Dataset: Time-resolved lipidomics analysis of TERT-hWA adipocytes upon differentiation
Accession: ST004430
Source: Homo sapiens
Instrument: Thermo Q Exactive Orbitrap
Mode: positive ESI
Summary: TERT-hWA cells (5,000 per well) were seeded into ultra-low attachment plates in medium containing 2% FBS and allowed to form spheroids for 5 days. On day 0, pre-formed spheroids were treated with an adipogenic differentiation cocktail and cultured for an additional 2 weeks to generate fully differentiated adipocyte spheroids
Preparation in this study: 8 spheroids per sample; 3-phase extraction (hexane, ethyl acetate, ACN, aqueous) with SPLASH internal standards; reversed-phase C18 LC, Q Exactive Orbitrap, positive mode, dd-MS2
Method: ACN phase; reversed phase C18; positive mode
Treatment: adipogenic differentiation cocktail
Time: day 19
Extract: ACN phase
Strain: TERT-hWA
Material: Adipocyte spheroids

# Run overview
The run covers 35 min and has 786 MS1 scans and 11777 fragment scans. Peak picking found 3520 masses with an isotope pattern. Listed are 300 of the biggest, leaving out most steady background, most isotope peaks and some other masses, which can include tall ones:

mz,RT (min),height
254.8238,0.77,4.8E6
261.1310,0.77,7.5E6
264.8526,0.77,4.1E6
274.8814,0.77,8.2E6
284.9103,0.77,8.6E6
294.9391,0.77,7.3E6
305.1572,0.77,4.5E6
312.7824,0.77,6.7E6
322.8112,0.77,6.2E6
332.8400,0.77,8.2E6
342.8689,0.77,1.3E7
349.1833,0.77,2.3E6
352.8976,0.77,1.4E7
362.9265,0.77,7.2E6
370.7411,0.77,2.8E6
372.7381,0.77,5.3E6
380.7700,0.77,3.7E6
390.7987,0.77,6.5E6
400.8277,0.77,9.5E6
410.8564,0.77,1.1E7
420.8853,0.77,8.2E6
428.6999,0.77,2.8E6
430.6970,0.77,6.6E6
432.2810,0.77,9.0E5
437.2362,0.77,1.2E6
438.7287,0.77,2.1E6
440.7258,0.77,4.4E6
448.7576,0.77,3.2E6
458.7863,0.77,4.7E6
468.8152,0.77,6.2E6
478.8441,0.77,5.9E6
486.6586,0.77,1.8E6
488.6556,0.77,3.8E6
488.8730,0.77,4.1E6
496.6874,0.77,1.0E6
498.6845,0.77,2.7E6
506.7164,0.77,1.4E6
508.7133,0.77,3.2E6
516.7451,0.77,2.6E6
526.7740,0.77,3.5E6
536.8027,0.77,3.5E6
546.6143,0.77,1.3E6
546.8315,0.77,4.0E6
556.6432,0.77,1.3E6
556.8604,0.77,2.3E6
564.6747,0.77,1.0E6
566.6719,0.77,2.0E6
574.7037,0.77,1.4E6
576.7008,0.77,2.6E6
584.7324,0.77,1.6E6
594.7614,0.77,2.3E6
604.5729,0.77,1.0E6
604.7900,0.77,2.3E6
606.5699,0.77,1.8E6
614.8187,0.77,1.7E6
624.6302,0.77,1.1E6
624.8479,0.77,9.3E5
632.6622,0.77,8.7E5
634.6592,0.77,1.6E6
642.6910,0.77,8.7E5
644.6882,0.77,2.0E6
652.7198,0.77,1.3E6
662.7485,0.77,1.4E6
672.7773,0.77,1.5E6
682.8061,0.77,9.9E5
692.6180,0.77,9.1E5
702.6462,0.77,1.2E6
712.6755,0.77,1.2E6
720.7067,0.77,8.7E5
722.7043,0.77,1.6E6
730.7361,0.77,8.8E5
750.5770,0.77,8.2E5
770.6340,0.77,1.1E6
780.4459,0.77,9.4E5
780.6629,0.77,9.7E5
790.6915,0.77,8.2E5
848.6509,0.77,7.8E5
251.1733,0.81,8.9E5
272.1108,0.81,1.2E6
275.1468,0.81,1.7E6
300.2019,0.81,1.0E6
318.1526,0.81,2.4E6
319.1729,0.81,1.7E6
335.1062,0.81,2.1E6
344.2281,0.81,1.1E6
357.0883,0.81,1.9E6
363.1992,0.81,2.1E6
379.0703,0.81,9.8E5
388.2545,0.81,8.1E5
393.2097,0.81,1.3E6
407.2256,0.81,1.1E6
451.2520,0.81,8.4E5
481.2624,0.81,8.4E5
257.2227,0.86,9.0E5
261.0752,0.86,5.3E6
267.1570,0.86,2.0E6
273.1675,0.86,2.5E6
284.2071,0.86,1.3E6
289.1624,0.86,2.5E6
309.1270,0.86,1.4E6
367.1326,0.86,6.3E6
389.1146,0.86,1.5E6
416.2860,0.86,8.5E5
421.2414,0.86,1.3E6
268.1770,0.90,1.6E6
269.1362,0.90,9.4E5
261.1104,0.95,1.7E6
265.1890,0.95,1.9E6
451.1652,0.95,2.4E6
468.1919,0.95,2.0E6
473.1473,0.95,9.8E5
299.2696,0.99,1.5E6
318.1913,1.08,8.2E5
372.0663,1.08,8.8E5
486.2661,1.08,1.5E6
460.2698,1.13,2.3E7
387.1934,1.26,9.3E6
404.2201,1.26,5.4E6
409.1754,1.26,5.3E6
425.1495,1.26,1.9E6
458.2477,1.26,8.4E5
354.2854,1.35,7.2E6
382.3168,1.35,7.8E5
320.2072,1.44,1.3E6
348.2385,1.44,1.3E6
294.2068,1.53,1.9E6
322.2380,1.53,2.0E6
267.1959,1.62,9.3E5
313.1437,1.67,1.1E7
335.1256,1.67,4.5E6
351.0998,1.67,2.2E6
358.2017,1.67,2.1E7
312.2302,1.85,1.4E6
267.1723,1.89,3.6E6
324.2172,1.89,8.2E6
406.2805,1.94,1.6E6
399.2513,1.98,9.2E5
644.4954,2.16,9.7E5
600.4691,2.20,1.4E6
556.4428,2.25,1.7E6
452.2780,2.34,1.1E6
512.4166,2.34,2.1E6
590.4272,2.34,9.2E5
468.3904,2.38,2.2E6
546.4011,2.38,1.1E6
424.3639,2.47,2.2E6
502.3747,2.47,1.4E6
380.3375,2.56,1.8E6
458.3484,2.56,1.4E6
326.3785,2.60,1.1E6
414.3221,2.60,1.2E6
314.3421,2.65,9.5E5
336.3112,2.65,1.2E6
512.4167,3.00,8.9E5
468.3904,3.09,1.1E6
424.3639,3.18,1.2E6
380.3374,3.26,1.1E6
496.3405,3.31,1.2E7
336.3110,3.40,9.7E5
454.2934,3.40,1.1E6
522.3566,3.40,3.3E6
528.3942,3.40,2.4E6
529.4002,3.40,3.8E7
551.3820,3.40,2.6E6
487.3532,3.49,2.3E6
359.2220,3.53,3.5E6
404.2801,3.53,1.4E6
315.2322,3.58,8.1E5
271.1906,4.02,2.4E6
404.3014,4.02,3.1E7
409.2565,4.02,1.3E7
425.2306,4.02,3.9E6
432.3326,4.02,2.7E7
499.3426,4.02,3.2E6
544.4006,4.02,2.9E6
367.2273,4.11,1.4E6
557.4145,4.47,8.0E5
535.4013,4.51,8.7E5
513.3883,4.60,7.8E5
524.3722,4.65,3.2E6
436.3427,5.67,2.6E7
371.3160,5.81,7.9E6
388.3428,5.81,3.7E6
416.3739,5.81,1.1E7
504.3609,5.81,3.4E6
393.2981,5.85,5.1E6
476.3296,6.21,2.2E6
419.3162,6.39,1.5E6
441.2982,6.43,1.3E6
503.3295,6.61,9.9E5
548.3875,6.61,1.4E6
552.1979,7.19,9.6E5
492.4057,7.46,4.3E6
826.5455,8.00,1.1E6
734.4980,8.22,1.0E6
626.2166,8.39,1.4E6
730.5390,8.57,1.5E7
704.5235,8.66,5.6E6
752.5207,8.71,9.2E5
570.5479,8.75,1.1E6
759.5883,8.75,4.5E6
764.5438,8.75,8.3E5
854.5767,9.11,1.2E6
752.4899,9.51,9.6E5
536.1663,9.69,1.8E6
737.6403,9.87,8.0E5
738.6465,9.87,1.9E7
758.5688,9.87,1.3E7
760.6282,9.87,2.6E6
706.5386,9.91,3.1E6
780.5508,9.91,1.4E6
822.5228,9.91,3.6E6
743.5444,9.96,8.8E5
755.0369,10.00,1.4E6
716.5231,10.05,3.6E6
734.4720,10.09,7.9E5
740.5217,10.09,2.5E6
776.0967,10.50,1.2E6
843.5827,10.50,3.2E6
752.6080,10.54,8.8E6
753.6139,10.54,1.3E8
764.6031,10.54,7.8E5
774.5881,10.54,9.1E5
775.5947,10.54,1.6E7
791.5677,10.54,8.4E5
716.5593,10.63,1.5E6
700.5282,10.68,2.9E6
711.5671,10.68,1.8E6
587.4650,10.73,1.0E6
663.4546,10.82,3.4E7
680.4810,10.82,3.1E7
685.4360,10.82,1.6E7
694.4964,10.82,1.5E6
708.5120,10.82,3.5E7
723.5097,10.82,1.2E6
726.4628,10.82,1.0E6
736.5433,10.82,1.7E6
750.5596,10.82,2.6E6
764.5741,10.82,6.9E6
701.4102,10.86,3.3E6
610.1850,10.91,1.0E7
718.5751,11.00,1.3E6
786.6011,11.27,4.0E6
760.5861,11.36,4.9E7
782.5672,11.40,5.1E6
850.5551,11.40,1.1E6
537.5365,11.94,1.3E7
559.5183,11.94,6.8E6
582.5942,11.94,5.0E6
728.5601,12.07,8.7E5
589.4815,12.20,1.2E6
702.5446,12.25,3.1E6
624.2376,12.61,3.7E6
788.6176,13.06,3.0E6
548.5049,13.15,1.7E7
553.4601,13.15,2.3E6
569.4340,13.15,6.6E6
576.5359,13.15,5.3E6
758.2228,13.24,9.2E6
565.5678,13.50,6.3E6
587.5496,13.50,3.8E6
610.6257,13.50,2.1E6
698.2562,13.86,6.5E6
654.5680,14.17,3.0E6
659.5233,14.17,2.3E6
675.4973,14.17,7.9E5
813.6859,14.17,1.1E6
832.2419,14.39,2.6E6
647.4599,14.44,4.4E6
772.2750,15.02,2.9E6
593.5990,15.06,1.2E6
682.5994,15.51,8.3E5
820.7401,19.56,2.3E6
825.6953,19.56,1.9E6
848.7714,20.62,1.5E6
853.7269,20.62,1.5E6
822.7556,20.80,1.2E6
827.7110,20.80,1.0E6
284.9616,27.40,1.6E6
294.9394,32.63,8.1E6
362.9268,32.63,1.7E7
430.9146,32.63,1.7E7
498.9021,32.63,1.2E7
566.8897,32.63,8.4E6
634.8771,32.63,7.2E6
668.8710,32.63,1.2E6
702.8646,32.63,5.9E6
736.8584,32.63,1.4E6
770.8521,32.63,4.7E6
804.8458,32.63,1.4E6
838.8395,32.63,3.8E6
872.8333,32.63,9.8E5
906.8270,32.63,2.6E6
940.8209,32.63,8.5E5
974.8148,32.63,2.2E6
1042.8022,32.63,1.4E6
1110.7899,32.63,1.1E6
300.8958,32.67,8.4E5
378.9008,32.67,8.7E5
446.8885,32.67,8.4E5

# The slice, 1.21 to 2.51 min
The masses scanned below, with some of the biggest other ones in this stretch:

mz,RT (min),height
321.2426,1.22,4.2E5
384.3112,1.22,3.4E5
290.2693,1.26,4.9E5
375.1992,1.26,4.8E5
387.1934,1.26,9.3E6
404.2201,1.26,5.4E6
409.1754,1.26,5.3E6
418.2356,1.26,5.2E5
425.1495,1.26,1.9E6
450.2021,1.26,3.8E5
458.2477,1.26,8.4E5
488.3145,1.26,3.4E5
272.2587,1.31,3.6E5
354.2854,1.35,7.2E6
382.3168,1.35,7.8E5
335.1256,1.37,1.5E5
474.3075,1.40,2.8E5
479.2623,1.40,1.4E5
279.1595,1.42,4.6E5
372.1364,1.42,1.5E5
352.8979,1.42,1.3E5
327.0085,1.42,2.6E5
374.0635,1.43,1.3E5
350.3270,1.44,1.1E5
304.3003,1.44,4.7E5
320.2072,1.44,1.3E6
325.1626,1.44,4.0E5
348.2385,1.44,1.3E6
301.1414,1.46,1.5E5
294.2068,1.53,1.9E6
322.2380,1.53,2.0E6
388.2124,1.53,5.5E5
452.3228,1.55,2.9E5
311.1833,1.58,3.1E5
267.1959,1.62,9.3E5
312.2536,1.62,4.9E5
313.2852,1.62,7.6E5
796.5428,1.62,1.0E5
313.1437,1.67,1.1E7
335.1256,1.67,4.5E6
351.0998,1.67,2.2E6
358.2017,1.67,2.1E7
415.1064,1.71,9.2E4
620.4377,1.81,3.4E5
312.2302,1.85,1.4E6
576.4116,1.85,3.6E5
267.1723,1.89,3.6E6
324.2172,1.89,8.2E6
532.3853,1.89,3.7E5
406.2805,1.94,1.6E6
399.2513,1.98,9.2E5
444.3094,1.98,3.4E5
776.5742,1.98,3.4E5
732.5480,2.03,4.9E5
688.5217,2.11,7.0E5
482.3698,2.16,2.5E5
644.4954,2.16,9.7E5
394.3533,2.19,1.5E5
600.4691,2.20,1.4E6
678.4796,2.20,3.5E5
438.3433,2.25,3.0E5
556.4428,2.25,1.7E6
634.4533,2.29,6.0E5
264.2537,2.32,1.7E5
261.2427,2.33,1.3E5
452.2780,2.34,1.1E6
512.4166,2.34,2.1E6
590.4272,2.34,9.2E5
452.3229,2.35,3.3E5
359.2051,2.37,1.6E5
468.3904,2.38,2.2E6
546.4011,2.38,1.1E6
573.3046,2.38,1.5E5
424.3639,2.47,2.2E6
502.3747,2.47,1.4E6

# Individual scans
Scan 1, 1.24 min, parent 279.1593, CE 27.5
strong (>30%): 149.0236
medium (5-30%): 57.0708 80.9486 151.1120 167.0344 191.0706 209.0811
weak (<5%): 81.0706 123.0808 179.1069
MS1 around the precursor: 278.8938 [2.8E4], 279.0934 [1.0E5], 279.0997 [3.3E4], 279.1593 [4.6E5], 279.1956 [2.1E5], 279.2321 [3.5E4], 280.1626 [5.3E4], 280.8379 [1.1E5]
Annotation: Ion formula probably C16H23O4+. Confidence 0.68.
Peaks: m/z 57.0708 C4H9+; m/z 81.0706 C6H9+; m/z 123.0808 C8H11O+; m/z 149.0236 C8H5O3+; m/z 151.1120 C10H15O+; m/z 167.0344 C8H7O4+; m/z 179.1069 C11H15O2+; m/z 191.0706 C11H11O3+ (C5H12O lost); m/z 209.0811 C11H13O4+ (C5H10 lost)
Ranked candidates for C16H22O4 [M+H]+: Diisobutyl phthalate, CC(C)COC(=O)c1ccccc1C(=O)OCC(C)C: 0.09; Dibutyl phthalate, CCCCOC(=O)c1ccccc1C(=O)OCCCC: 0.03; other: 0.88

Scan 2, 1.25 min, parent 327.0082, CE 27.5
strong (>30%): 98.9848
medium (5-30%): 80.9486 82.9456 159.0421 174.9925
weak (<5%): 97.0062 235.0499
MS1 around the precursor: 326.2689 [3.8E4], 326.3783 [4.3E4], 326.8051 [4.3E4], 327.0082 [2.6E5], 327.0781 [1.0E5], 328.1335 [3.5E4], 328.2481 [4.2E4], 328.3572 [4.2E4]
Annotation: Ion formula probably C9H19Cl3O4P+. The spectrum may be mixed.

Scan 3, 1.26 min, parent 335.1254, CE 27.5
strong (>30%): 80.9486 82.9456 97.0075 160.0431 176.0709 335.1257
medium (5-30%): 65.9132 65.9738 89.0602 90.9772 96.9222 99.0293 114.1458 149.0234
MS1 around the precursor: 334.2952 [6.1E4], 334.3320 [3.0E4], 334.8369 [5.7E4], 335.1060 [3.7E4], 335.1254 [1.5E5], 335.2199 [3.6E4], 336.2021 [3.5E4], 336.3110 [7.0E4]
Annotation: Composition C19H20NaO4+; not identified further. Another ion of the same compound would help confirm this. Much of the strong signal is not assigned to this ion. The spectrum may be mixed.

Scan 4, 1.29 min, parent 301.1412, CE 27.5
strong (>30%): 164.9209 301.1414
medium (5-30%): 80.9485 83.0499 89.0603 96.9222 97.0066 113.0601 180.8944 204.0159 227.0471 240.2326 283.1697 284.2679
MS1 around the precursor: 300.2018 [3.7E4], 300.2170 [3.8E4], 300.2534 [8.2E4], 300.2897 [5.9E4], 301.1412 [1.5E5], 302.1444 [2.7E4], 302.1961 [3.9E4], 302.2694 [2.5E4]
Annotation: Ion formula probably C16H22NaO4+. This scan alone may not settle the call. Much of the strong signal is not assigned to this ion.

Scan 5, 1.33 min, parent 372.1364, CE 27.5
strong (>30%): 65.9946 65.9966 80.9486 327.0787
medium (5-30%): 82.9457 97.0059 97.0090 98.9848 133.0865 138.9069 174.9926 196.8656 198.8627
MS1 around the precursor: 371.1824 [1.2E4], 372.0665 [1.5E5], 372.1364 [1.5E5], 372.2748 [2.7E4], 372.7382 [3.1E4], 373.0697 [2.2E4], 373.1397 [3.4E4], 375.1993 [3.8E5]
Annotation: Neutral losses: C2H7N to 327.0787. Low-mass fragments fit 133.0865 C6H13O3+. Commonly read as 133.0865 (polyethylene glycol unit), though other structures fit. Formula: undetermined. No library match. The spectrum may be mixed.

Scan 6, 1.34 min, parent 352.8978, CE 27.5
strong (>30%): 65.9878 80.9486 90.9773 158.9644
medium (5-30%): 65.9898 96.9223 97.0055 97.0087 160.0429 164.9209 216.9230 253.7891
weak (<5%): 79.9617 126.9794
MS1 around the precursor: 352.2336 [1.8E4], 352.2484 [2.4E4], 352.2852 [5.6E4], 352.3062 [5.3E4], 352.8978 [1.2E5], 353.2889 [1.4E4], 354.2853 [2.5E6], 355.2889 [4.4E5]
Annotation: Reads as inorganic or metal-containing ion. Confidence 0.80.

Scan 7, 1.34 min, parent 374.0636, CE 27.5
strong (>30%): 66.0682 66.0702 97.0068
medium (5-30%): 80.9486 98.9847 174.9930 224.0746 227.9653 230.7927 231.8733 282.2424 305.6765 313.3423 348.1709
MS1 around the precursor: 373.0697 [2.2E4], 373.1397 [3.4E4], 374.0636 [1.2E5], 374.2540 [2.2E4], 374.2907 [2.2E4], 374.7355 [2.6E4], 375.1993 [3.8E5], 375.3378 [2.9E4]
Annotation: Reads as inorganic or metal-containing ion. This scan alone may not settle the call. Confidence 0.78.

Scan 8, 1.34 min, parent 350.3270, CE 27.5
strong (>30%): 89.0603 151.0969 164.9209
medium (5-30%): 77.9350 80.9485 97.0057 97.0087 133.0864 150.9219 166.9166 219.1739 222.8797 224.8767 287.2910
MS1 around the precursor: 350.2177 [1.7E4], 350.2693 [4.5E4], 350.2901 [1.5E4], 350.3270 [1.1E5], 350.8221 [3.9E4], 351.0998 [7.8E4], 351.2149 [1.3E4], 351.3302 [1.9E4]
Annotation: Ion formula probably C19H44NO4+. This scan alone may not settle the call. Much of the strong signal is not assigned to this ion. The spectrum may be mixed.

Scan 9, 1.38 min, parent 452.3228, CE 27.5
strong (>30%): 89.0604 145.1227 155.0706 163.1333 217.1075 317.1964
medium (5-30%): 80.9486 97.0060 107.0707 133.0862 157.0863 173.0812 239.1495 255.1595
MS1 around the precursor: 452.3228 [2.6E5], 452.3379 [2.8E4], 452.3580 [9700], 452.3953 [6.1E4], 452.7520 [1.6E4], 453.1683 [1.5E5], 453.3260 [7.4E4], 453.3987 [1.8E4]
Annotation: Likely Bis[2-(2-butoxyethoxy)ethyl] hexandioate, CCCCOCCOCCOC(=O)CCCCC(=O)OCCOCCOCCCC (C22H42O8, [M+NH4]+). Confidence 0.71.
Peaks: m/z 89.0604 C4H9O2+; m/z 107.0707 C4H11O3+; m/z 133.0862 C6H13O3+; m/z 145.1227 C8H17O2+ (*CCOCCOCCCC); m/z 155.0706 C8H11O3+; m/z 157.0863 C8H13O3+; m/z 163.1333 C8H19O3+ (*OCCOCCOCCCC); m/z 173.0812 C8H13O4+; m/z 217.1075 C10H17O5+; m/z 239.1495 C10H23O6+
Ranked candidates for C22H42O8 [M+NH4]+: Bis[2-(2-butoxyethoxy)ethyl] hexandioate, CCCCOCCOCCOC(=O)CCCCC(=O)OCCOCCOCCCC: 0.71; other: 0.29

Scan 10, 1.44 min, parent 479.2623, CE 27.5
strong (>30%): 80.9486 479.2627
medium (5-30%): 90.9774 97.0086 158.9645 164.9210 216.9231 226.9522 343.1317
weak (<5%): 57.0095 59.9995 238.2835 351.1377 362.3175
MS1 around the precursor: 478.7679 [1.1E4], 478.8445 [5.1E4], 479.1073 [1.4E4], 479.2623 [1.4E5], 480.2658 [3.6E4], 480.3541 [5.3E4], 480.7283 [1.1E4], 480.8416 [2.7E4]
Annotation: Ion formula probably C24H40NaO8+. Another ion of the same compound would help confirm this. Much of the strong signal is not assigned to this ion.

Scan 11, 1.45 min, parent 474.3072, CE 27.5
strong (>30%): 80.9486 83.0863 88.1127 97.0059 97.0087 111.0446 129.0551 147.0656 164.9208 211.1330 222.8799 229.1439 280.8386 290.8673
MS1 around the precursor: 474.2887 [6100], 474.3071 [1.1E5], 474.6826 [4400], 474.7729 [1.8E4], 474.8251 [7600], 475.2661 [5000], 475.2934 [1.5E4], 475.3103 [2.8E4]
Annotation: Low-mass fragments fit 147.0656 C6H11O4+, 129.0551 C6H9O3+, 111.0446 C6H7O2+, 88.1127 C5H14N+. Formula: undetermined. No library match.

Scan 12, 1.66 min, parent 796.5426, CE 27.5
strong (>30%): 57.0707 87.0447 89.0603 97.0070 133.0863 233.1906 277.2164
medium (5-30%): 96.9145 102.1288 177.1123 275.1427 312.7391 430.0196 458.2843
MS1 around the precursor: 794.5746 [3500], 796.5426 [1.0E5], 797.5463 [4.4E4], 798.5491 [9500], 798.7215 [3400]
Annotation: Likely formula C40H74O14 ([M+NH4]+, ion C40H78NO14+). This scan alone may not settle the call. Confidence 0.91.
Peaks: m/z 57.0707 C4H9+; m/z 87.0447 C4H7O2+; m/z 89.0603 C4H9O2+; m/z 133.0863 C6H13O3+; m/z 177.1123 C8H17O4+; m/z 233.1906 C16H25O+; m/z 277.2164 C18H29O2+
Ranked candidates for C40H74O14 [M+NH4]+: Triton X-100.13, CC(C)(C)CC(C)(C)c1ccc(OCCOCCOCCOCCOCCOCCOCCOCCOCCOCCOCCOCCOCCO)cc1: 0.43; CCCCCCCCc1ccc(OCCOCCOCCOCCOCCOCCOCCOCCOCCOCCOCCOCCOCCO)cc1: 0.13; other: 0.44

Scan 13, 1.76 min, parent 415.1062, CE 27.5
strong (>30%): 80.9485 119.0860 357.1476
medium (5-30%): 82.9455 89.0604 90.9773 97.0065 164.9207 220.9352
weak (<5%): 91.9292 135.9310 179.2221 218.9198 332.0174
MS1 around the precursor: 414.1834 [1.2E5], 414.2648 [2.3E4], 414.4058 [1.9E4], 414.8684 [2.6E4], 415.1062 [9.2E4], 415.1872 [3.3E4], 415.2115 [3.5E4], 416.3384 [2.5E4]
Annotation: Low-mass fragments fit 119.0860 C9H11+, 89.0604 C4H9O2+. Formula: undetermined. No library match. The spectrum may be mixed.

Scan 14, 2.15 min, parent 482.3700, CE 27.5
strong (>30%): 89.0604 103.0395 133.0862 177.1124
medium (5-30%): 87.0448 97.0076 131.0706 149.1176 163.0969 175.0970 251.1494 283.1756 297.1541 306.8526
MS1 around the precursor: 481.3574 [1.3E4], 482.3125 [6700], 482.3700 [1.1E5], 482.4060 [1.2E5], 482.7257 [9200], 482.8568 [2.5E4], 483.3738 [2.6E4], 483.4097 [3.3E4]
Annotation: Likely formula C24H48O8 ([M+NH4]+, ion C24H52NO8+). Confidence 0.96.
Peaks: m/z 87.0448 C4H7O2+; m/z 89.0604 C4H9O2+; m/z 103.0395 C4H7O3+; m/z 131.0706 C6H11O3+; m/z 133.0862 C6H13O3+; m/z 149.1176 C7H17O3+; m/z 163.0969 C7H15O4+; m/z 175.0970 C8H15O4+; m/z 177.1124 C8H17O4+; m/z 251.1494 C11H23O6+; m/z 283.1756 C12H27O7+
Ranked candidates for C24H48O8 [M+NH4]+: 3,6,9,12,15,18-Hexaoxatriacontanoic acid, CCCCCCCCCCCCOCCOCCOCCOCCOCCOCC(=O)O: 0.16; CCCCCCCCCCCCOC(=O)COCCOCCOCCOCCOCCO (in silico): 0.08; other: 0.76

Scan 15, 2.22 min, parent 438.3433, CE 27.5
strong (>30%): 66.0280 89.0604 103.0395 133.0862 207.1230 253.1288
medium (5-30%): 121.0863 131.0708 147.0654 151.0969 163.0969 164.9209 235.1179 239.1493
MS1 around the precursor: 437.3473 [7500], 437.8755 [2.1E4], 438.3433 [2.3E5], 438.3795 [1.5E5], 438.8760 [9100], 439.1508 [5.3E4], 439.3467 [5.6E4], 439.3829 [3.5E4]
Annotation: Likely formula C22H44O7 ([M+NH4]+, ion C22H48NO7+). Confidence 0.92.
Peaks: m/z 89.0604 C4H9O2+; m/z 103.0395 C4H7O3+; m/z 121.0863 C5H13O3+; m/z 131.0708 C6H11O3+; m/z 133.0862 C6H13O3+; m/z 147.0654 C6H11O4+; m/z 151.0969 C6H15O4+; m/z 163.0969 C7H15O4+; m/z 207.1230 C9H19O5+; m/z 235.1179 C10H19O6+; m/z 239.1493 C10H23O6+; m/z 253.1288 C10H21O7+
Ranked candidates for C22H44O7 [M+NH4]+: 3,6,9,12,15-Pentaoxaheptacosanoicacid, CCCCCCCCCCCCOCCOCCOCCOCCOCC(=O)O: 0.15; CCCCCCCCCCCCOC(=O)COCCOCCOCCOCCO (in silico): 0.04; other: 0.81

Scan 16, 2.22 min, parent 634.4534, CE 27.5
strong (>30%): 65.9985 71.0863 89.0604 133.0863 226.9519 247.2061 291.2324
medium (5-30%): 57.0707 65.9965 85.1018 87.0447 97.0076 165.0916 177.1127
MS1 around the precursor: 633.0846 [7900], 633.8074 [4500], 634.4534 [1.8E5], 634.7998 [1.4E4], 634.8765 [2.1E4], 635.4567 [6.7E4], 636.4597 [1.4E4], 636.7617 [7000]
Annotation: Formula C33H60O10, ion [M+NH4]+. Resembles Nonoxynol-9 (CCCCCCCCCc1ccc(OCCOCCOCCOCCOCCOCCOCCOCCOCCO)cc1) but not peak for peak; possibly an isomer.
Peaks: m/z 57.0707 C4H9+; m/z 71.0863 C5H11+; m/z 85.1018 C6H13+; m/z 87.0447 C4H7O2+; m/z 89.0604 C4H9O2+; m/z 133.0863 C6H13O3+; m/z 165.0916 C10H13O2+; m/z 177.1127 C8H17O4+; m/z 247.2061 C17H27O+; m/z 291.2324 C19H31O2+

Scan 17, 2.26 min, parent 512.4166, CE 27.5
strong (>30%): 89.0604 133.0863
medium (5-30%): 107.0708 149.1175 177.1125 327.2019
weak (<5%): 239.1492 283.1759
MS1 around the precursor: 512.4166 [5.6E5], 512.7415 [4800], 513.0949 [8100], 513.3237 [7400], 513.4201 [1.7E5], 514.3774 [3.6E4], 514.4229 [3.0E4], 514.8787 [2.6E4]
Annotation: Likely formula C26H54O8 ([M+NH4]+, ion C26H58NO8+). Confidence 0.94. Likely class: Organooxygen compounds.
Peaks: m/z 89.0604 C4H9O2+; m/z 107.0708 C4H11O3+; m/z 133.0863 C6H13O3+; m/z 149.1175 C7H17O3+; m/z 177.1125 C8H17O4+; m/z 239.1492 C10H23O6+; m/z 283.1759 C12H27O7+; m/z 327.2019 C14H31O8+
Ranked candidates for C26H54O8 [M+NH4]+: Dodecylheptaglycol, CCCCCCCCCCCCOCCOCCOCCOCCOCCOCCOCCO: 0.32; CCCCCCCCCCC(C)OCCOCCOCCOCCOCCOCCOCCO (in silico): 0.04; other: 0.64

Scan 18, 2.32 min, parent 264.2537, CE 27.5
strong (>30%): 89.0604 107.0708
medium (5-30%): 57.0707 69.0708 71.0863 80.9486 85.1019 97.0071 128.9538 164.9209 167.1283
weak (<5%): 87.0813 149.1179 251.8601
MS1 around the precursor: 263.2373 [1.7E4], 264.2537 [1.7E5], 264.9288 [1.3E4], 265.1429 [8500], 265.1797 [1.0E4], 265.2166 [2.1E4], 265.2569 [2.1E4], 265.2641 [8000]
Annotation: Likely formula C14H30O3 ([M+NH4]+, ion C14H34NO3+). Confidence 0.97. Likely class: Organooxygen compounds.
Peaks: m/z 57.0707 C4H9+; m/z 69.0708 C5H9+; m/z 71.0863 C5H11+; m/z 85.1019 C6H13+; m/z 87.0813 C5H11O+; m/z 107.0708 C4H11O3+; m/z 149.1179 C7H17O3+
Ranked candidates for C14H30O3 [M+NH4]+: 2-(2-decoxyethoxy)ethanol, CCCCCCCCCCOCCOCCO: 0.49; 2-[2-(8-methylnonoxy)ethoxy]ethanol, CC(C)CCCCCCCOCCOCCO: 0.09; 2-[2-(7-methylnonoxy)ethoxy]ethanol, CCC(C)CCCCCCOCCOCCO: 0.05; 2-[2-(3-methylnonoxy)ethoxy]ethanol, CCCCCCC(C)CCOCCOCCO: 0.04; other: 0.33

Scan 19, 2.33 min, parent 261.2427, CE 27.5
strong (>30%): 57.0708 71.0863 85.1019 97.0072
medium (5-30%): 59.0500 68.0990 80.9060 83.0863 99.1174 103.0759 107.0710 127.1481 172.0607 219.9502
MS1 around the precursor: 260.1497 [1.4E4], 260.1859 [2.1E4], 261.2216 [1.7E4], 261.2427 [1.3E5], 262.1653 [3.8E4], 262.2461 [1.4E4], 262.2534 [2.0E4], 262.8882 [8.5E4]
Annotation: Likely formula C15H32O3 ([M+H]+, ion C15H33O3+). Confidence 0.93.
Peaks: m/z 57.0708 C4H9+; m/z 59.0500 C3H7O+; m/z 71.0863 C5H11+; m/z 83.0863 C6H11+; m/z 85.1019 C6H13+; m/z 99.1174 C7H15+; m/z 103.0759 C5H11O2+; m/z 107.0710 C4H11O3+; m/z 127.1481 C9H19+
Ranked candidates for C15H32O3 [M+H]+: 2-(2-undecoxyethoxy)ethanol, CCCCCCCCCCCOCCOCCO: 0.08; 1-[2-(2-methoxyethoxy)ethoxy]decane, CCCCCCCCCCOCCOCCOC: 0.06; 2-(1-decoxypropan-2-yloxy)ethanol, CCCCCCCCCCOCC(C)OCCO: 0.04; CCCCCCCCCCOCCOCC(C)O (in silico): 0.03; other: 0.79

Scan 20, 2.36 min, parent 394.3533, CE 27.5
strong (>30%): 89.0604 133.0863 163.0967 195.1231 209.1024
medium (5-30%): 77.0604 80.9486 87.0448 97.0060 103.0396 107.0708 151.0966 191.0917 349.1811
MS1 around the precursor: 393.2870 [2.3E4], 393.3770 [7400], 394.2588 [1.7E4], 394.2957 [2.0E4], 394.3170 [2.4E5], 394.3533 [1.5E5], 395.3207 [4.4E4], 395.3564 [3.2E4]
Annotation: Ion formula probably C21H48NO5+. Confidence 0.66. The spectrum may be mixed.
Peaks: m/z 77.0604 C3H9O2+; m/z 87.0448 C4H7O2+; m/z 103.0396 C4H7O3+; m/z 107.0708 C4H11O3+; m/z 151.0966 C6H15O4+; m/z 163.0967 C7H15O4+; m/z 195.1231 C8H19O5+
Ranked candidates for C21H44O5 [M+NH4]+: 2-[2-[2-(2-tridecoxyethoxy)ethoxy]ethoxy]ethanol, CCCCCCCCCCCCCOCCOCCOCCOCCO: 0.18; other: 0.82

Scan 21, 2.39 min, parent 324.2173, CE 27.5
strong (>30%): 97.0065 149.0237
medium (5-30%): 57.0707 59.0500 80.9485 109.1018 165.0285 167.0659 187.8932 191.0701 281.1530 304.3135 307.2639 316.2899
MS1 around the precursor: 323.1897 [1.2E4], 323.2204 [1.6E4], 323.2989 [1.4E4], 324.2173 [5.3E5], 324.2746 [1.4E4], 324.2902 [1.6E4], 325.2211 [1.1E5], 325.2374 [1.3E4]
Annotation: Ion formula probably C18H30NO4+. Confidence 0.79.
Peaks: m/z 57.0707 C4H9+; m/z 59.0500 C3H7O+; m/z 109.1018 C8H13+; m/z 149.0237 C8H5O3+

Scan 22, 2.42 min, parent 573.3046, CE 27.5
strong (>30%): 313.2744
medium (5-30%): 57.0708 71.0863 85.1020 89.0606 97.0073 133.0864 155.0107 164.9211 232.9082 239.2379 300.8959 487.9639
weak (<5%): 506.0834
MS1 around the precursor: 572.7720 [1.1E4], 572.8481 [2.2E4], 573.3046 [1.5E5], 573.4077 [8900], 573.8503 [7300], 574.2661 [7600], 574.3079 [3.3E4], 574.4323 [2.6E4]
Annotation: Likely the lipid LPI 16:0 (C25H49O12P, [M+H]+). Confidence 0.85.
Peaks: m/z 57.0708 C4H9+; m/z 71.0863 C5H11+; m/z 85.1020 C6H13+; m/z 89.0606 C4H9O2+; m/z 133.0864 C6H13O3+; m/z 155.0107 C3H8O5P+; m/z 239.2379 C16H31O+; m/z 313.2744 C19H37O3+

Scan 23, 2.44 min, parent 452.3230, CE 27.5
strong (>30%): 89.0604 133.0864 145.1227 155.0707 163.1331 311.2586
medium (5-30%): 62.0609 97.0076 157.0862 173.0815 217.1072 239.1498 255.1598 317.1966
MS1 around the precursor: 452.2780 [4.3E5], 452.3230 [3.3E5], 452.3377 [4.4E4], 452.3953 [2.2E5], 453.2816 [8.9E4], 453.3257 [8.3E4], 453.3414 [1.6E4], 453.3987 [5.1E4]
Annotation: [M+NH4]+ of C22H42O8; probably Bis[2-(2-butoxyethoxy)ethyl] hexandioate, CCCCOCCOCCOC(=O)CCCCC(=O)OCCOCCOCCCC or a near isomer. Confidence 0.84. The spectrum may be mixed.
Peaks: m/z 89.0604 C4H9O2+; m/z 133.0864 C6H13O3+; m/z 145.1227 C8H17O2+; m/z 155.0707 C8H11O3+; m/z 157.0862 C8H13O3+; m/z 163.1331 C8H19O3+; m/z 173.0815 C8H13O4+; m/z 217.1072 C10H17O5+; m/z 239.1498 C10H23O6+; m/z 311.2586 C19H35O3+
Ranked candidates for C22H42O8 [M+NH4]+: Bis[2-(2-butoxyethoxy)ethyl] hexandioate, CCCCOCCOCCOC(=O)CCCCC(=O)OCCOCCOCCCC: 0.47; bis[2-(2-butoxyethoxy)ethyl] 2-propylpropanedioate, CCCCOCCOCCOC(=O)C(CCC)C(=O)OCCOCCOCCCC: 0.03; other: 0.50

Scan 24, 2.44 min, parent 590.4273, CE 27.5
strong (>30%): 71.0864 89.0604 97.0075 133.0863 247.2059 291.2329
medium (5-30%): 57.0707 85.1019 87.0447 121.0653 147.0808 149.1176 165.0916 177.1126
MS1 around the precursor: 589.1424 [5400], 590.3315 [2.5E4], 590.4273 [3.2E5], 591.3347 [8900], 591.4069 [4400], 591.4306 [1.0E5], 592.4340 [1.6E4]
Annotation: [M+NH4]+ of C31H56O9; a weak lead is CCCCCCCCCc1ccc(OCCOCCOCCOCCOCCOCCOCCOCCO)cc1 or something close to it. Confidence 0.53.
Peaks: m/z 57.0707 C4H9+; m/z 71.0864 C5H11+; m/z 85.1019 C6H13+; m/z 87.0447 C4H7O2+; m/z 121.0653 C8H9O+; m/z 147.0808 C10H11O+; m/z 149.1176 C7H17O3+; m/z 165.0916 C10H13O2+; m/z 247.2059 C17H27O+; m/z 291.2329 C19H31O2+
Ranked candidates for C31H56O9 [M+NH4]+: CCCCCCCCCc1ccc(OCCOCCOCCOCCOCCOCCOCCOCCO)cc1: 0.42; CCCCCCC(C)(C)c1ccc(OCCOCCOCCOCCOCCOCCOCCOCCO)cc1: 0.07; CCC(C)CCC(CC)c1ccc(OCCOCCOCCOCCOCCOCCOCCOCCO)cc1: 0.03; other: 0.48

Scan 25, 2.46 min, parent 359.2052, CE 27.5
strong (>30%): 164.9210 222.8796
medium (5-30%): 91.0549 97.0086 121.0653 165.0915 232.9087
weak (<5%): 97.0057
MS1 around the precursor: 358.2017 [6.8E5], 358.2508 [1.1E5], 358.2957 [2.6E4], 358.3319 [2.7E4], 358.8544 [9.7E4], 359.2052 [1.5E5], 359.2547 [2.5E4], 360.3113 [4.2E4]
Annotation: Composition C21H28NO4+; not identified further. The selected precursor is its M+1 isotope peak. The spectrum may be mixed.

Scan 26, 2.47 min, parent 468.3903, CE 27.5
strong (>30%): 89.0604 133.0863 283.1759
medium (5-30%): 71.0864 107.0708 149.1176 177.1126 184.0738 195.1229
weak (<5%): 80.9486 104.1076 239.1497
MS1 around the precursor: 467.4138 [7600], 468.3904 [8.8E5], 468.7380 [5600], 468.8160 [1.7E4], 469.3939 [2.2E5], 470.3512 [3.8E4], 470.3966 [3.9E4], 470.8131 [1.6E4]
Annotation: Likely formula C24H50O7 ([M+NH4]+, ion C24H54NO7+). Confidence 0.82. Likely class: Organooxygen compounds.
Peaks: m/z 71.0864 C5H11+; m/z 107.0708 C4H11O3+; m/z 149.1176 C7H17O3+; m/z 195.1229 C8H19O5+; m/z 239.1497 C10H23O6+; m/z 283.1759 C12H27O7+
Ranked candidates for C24H50O7 [M+NH4]+: Hexaethylene glycol monododecyl ether, CCCCCCCCCCCCOCCOCCOCCOCCOCCOCCO: 0.38; CCCCCCCCCCC(C)OCCOCCOCCOCCOCCOCCO (in silico): 0.05; other: 0.57

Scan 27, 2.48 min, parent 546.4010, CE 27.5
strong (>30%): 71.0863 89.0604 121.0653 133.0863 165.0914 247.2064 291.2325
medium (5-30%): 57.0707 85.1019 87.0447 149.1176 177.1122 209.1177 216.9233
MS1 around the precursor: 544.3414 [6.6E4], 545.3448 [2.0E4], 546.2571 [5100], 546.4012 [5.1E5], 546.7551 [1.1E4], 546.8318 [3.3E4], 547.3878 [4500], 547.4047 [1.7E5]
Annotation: Likely formula C29H52O8 ([M+NH4]+, ion C29H56NO8+). Confidence 0.96.
Peaks: m/z 57.0707 C4H9+; m/z 71.0863 C5H11+; m/z 85.1019 C6H13+; m/z 87.0447 C4H7O2+; m/z 121.0653 C8H9O+; m/z 149.1176 C7H17O3+; m/z 165.0914 C10H13O2+; m/z 209.1177 C12H17O3+; m/z 247.2064 C17H27O+; m/z 291.2325 C19H31O2+
Ranked candidates for C29H52O8 [M+NH4]+: CCCCCCCCCc1ccc(OCCOCCOCCOCCOCCOCCOCCO)cc1: 0.49; CCCCCCC(C)(C)c1ccc(OCCOCCOCCOCCOCCOCCOCCO)cc1: 0.06; CCC(C)CCC(CC)c1ccc(OCCOCCOCCOCCOCCOCCOCCO)cc1: 0.05; CC(C)CCCCCCc1ccc(OCCOCCOCCOCCOCCOCCOCCO)cc1: 0.03; other: 0.37

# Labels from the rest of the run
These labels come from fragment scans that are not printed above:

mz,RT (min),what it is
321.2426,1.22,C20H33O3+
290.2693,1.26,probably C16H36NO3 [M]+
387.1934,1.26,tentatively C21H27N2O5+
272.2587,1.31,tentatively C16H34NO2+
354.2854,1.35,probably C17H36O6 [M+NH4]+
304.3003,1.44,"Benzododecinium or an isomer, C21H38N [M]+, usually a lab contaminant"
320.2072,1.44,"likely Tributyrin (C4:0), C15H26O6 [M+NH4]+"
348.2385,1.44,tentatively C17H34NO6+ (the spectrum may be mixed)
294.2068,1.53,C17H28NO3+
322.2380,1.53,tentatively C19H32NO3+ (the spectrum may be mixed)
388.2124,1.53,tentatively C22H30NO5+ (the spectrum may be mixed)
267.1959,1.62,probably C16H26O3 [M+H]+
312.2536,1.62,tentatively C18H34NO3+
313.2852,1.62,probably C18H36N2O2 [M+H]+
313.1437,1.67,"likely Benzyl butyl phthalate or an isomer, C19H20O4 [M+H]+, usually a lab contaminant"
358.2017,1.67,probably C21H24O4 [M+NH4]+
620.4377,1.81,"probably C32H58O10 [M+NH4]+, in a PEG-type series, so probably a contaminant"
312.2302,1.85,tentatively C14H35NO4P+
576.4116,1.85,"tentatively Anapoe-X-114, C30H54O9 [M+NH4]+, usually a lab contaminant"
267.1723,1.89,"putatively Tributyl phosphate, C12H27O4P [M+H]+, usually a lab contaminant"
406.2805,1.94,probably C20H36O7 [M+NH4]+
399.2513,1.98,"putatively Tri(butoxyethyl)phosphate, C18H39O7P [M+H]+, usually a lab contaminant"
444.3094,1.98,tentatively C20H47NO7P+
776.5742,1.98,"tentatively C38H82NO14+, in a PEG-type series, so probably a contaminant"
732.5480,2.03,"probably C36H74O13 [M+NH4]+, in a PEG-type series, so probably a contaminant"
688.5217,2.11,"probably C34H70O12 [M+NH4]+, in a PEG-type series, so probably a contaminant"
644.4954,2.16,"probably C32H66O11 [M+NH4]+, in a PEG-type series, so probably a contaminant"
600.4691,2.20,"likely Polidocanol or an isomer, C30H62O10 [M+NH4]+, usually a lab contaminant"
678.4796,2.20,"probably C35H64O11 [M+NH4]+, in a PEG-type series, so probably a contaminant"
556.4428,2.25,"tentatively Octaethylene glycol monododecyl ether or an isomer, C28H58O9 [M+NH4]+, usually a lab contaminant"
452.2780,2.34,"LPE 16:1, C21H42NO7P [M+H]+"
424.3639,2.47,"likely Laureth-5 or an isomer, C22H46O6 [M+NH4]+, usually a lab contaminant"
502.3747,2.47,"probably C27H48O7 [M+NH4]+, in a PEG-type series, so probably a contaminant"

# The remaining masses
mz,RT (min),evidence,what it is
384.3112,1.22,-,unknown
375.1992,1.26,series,"likely an ethoxylated polymer, in a series with steps of C2H4O"
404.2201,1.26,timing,probably [M+NH4]+ of the molecule that gives 387.1934 (tentatively C21H26N2O5)
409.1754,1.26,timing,probably [M+Na]+ of the molecule that gives 387.1934 (tentatively C21H26N2O5)
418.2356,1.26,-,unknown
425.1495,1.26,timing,probably [M+K]+ of the molecule that gives 387.1934 (tentatively C21H26N2O5)
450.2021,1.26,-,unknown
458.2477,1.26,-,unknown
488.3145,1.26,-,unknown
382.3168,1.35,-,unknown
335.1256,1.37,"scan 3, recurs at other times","probably C19H20NaO4+ (the spectrum may be mixed) (perhaps background, or a peak's tail)"
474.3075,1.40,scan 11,unknown
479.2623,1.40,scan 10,tentatively C24H40NaO8+ (the spectrum may be mixed)
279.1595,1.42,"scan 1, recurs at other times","tentatively C16H23O4+ (perhaps background, or a peak's tail)"
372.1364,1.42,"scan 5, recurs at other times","unknown (perhaps background, or a peak's tail)"
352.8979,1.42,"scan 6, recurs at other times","probably an inorganic or metal-containing ion (perhaps background, or a peak's tail)"
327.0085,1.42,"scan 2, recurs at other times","tentatively C9H19Cl3O4P+ (the spectrum may be mixed) (perhaps background, or a peak's tail)"
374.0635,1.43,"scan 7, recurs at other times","probably an inorganic or metal-containing ion (perhaps background, or a peak's tail)"
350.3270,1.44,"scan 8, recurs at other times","tentatively C19H44NO4+ (the spectrum may be mixed) (perhaps background, or a peak's tail)"
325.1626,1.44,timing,probably [M+Na]+ of the molecule that gives 320.2072 (likely Tributyrin (C4:0))
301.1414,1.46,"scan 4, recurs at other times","tentatively C16H22NaO4+ (the spectrum may be mixed) (perhaps background, or a peak's tail)"
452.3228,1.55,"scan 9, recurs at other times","likely Bis[2-(2-butoxyethoxy)ethyl] hexandioate, C22H42O8 [M+NH4]+, usually a lab contaminant (perhaps background, or a peak's tail)"
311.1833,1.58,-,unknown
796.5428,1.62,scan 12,"probably C40H74O14 [M+NH4]+, in a PEG-type series, so probably a contaminant"
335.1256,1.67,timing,"probably [M+Na]+ of the molecule that gives 313.1437 (likely Benzyl butyl phthalate or an isomer), usually a lab contaminant"
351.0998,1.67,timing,"probably [M+K]+ of the molecule that gives 313.1437 (likely Benzyl butyl phthalate or an isomer), usually a lab contaminant"
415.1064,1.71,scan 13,unknown
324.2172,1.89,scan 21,tentatively C18H30NO4+
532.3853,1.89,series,"likely an ethoxylated polymer, in a series with steps of C2H4O"
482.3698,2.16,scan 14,"probably C24H48O8 [M+NH4]+, in a PEG-type series, so probably a contaminant"
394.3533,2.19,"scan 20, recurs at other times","tentatively C21H48NO5+ (the spectrum may be mixed) (perhaps background, or a peak's tail)"
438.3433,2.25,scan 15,"probably C22H44O7 [M+NH4]+, in a PEG-type series, so probably a contaminant"
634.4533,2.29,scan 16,"tentatively Nonoxynol-9 or an isomer, C33H60O10 [M+NH4]+, usually a lab contaminant"
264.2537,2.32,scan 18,probably C14H30O3 [M+NH4]+
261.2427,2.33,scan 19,probably C15H32O3 [M+H]+
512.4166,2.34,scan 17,"probably C26H54O8 [M+NH4]+, in a PEG-type series, so probably a contaminant"
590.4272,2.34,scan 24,"tentatively CCCCCCCCCc1ccc(OCCOCCOCCOCCOCCOCCOCCOCCO)cc1 or an isomer, C31H56O9 [M+NH4]+, usually a lab contaminant"
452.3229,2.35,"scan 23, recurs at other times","likely Bis[2-(2-butoxyethoxy)ethyl] hexandioate or an isomer, C22H42O8 [M+NH4]+ (the spectrum may be mixed), usually a lab contaminant (perhaps background, or a peak's tail)"
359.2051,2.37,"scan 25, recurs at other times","perhaps an isotope peak of C21H28NO4+ (perhaps background, or a peak's tail)"
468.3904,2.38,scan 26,"probably C24H50O7 [M+NH4]+, in a PEG-type series, so probably a contaminant"
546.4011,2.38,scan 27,"probably C29H52O8 [M+NH4]+, in a PEG-type series, so probably a contaminant"
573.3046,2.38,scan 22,"likely LPI 16:0, C25H49O12P [M+H]+"

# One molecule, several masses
- At 1.26 min, 4 masses probably come from one molecule, C21H26N2O5: 387.1934 [M+H]+, 409.1754 [M+Na]+, 404.2201 [M+NH4]+ and 425.1495 [M+K]+.
- At 1.44 min, 2 masses probably come from one molecule, likely Tributyrin (C4:0) (C15H26O6): 320.2072 [M+NH4]+ and 325.1626 [M+Na]+.
- At 1.67 min, 3 masses probably come from one molecule, likely Benzyl butyl phthalate or an isomer (C19H20O4), usually a lab contaminant: 313.1437 [M+H]+, 335.1256 [M+Na]+ and 351.0998 [M+K]+.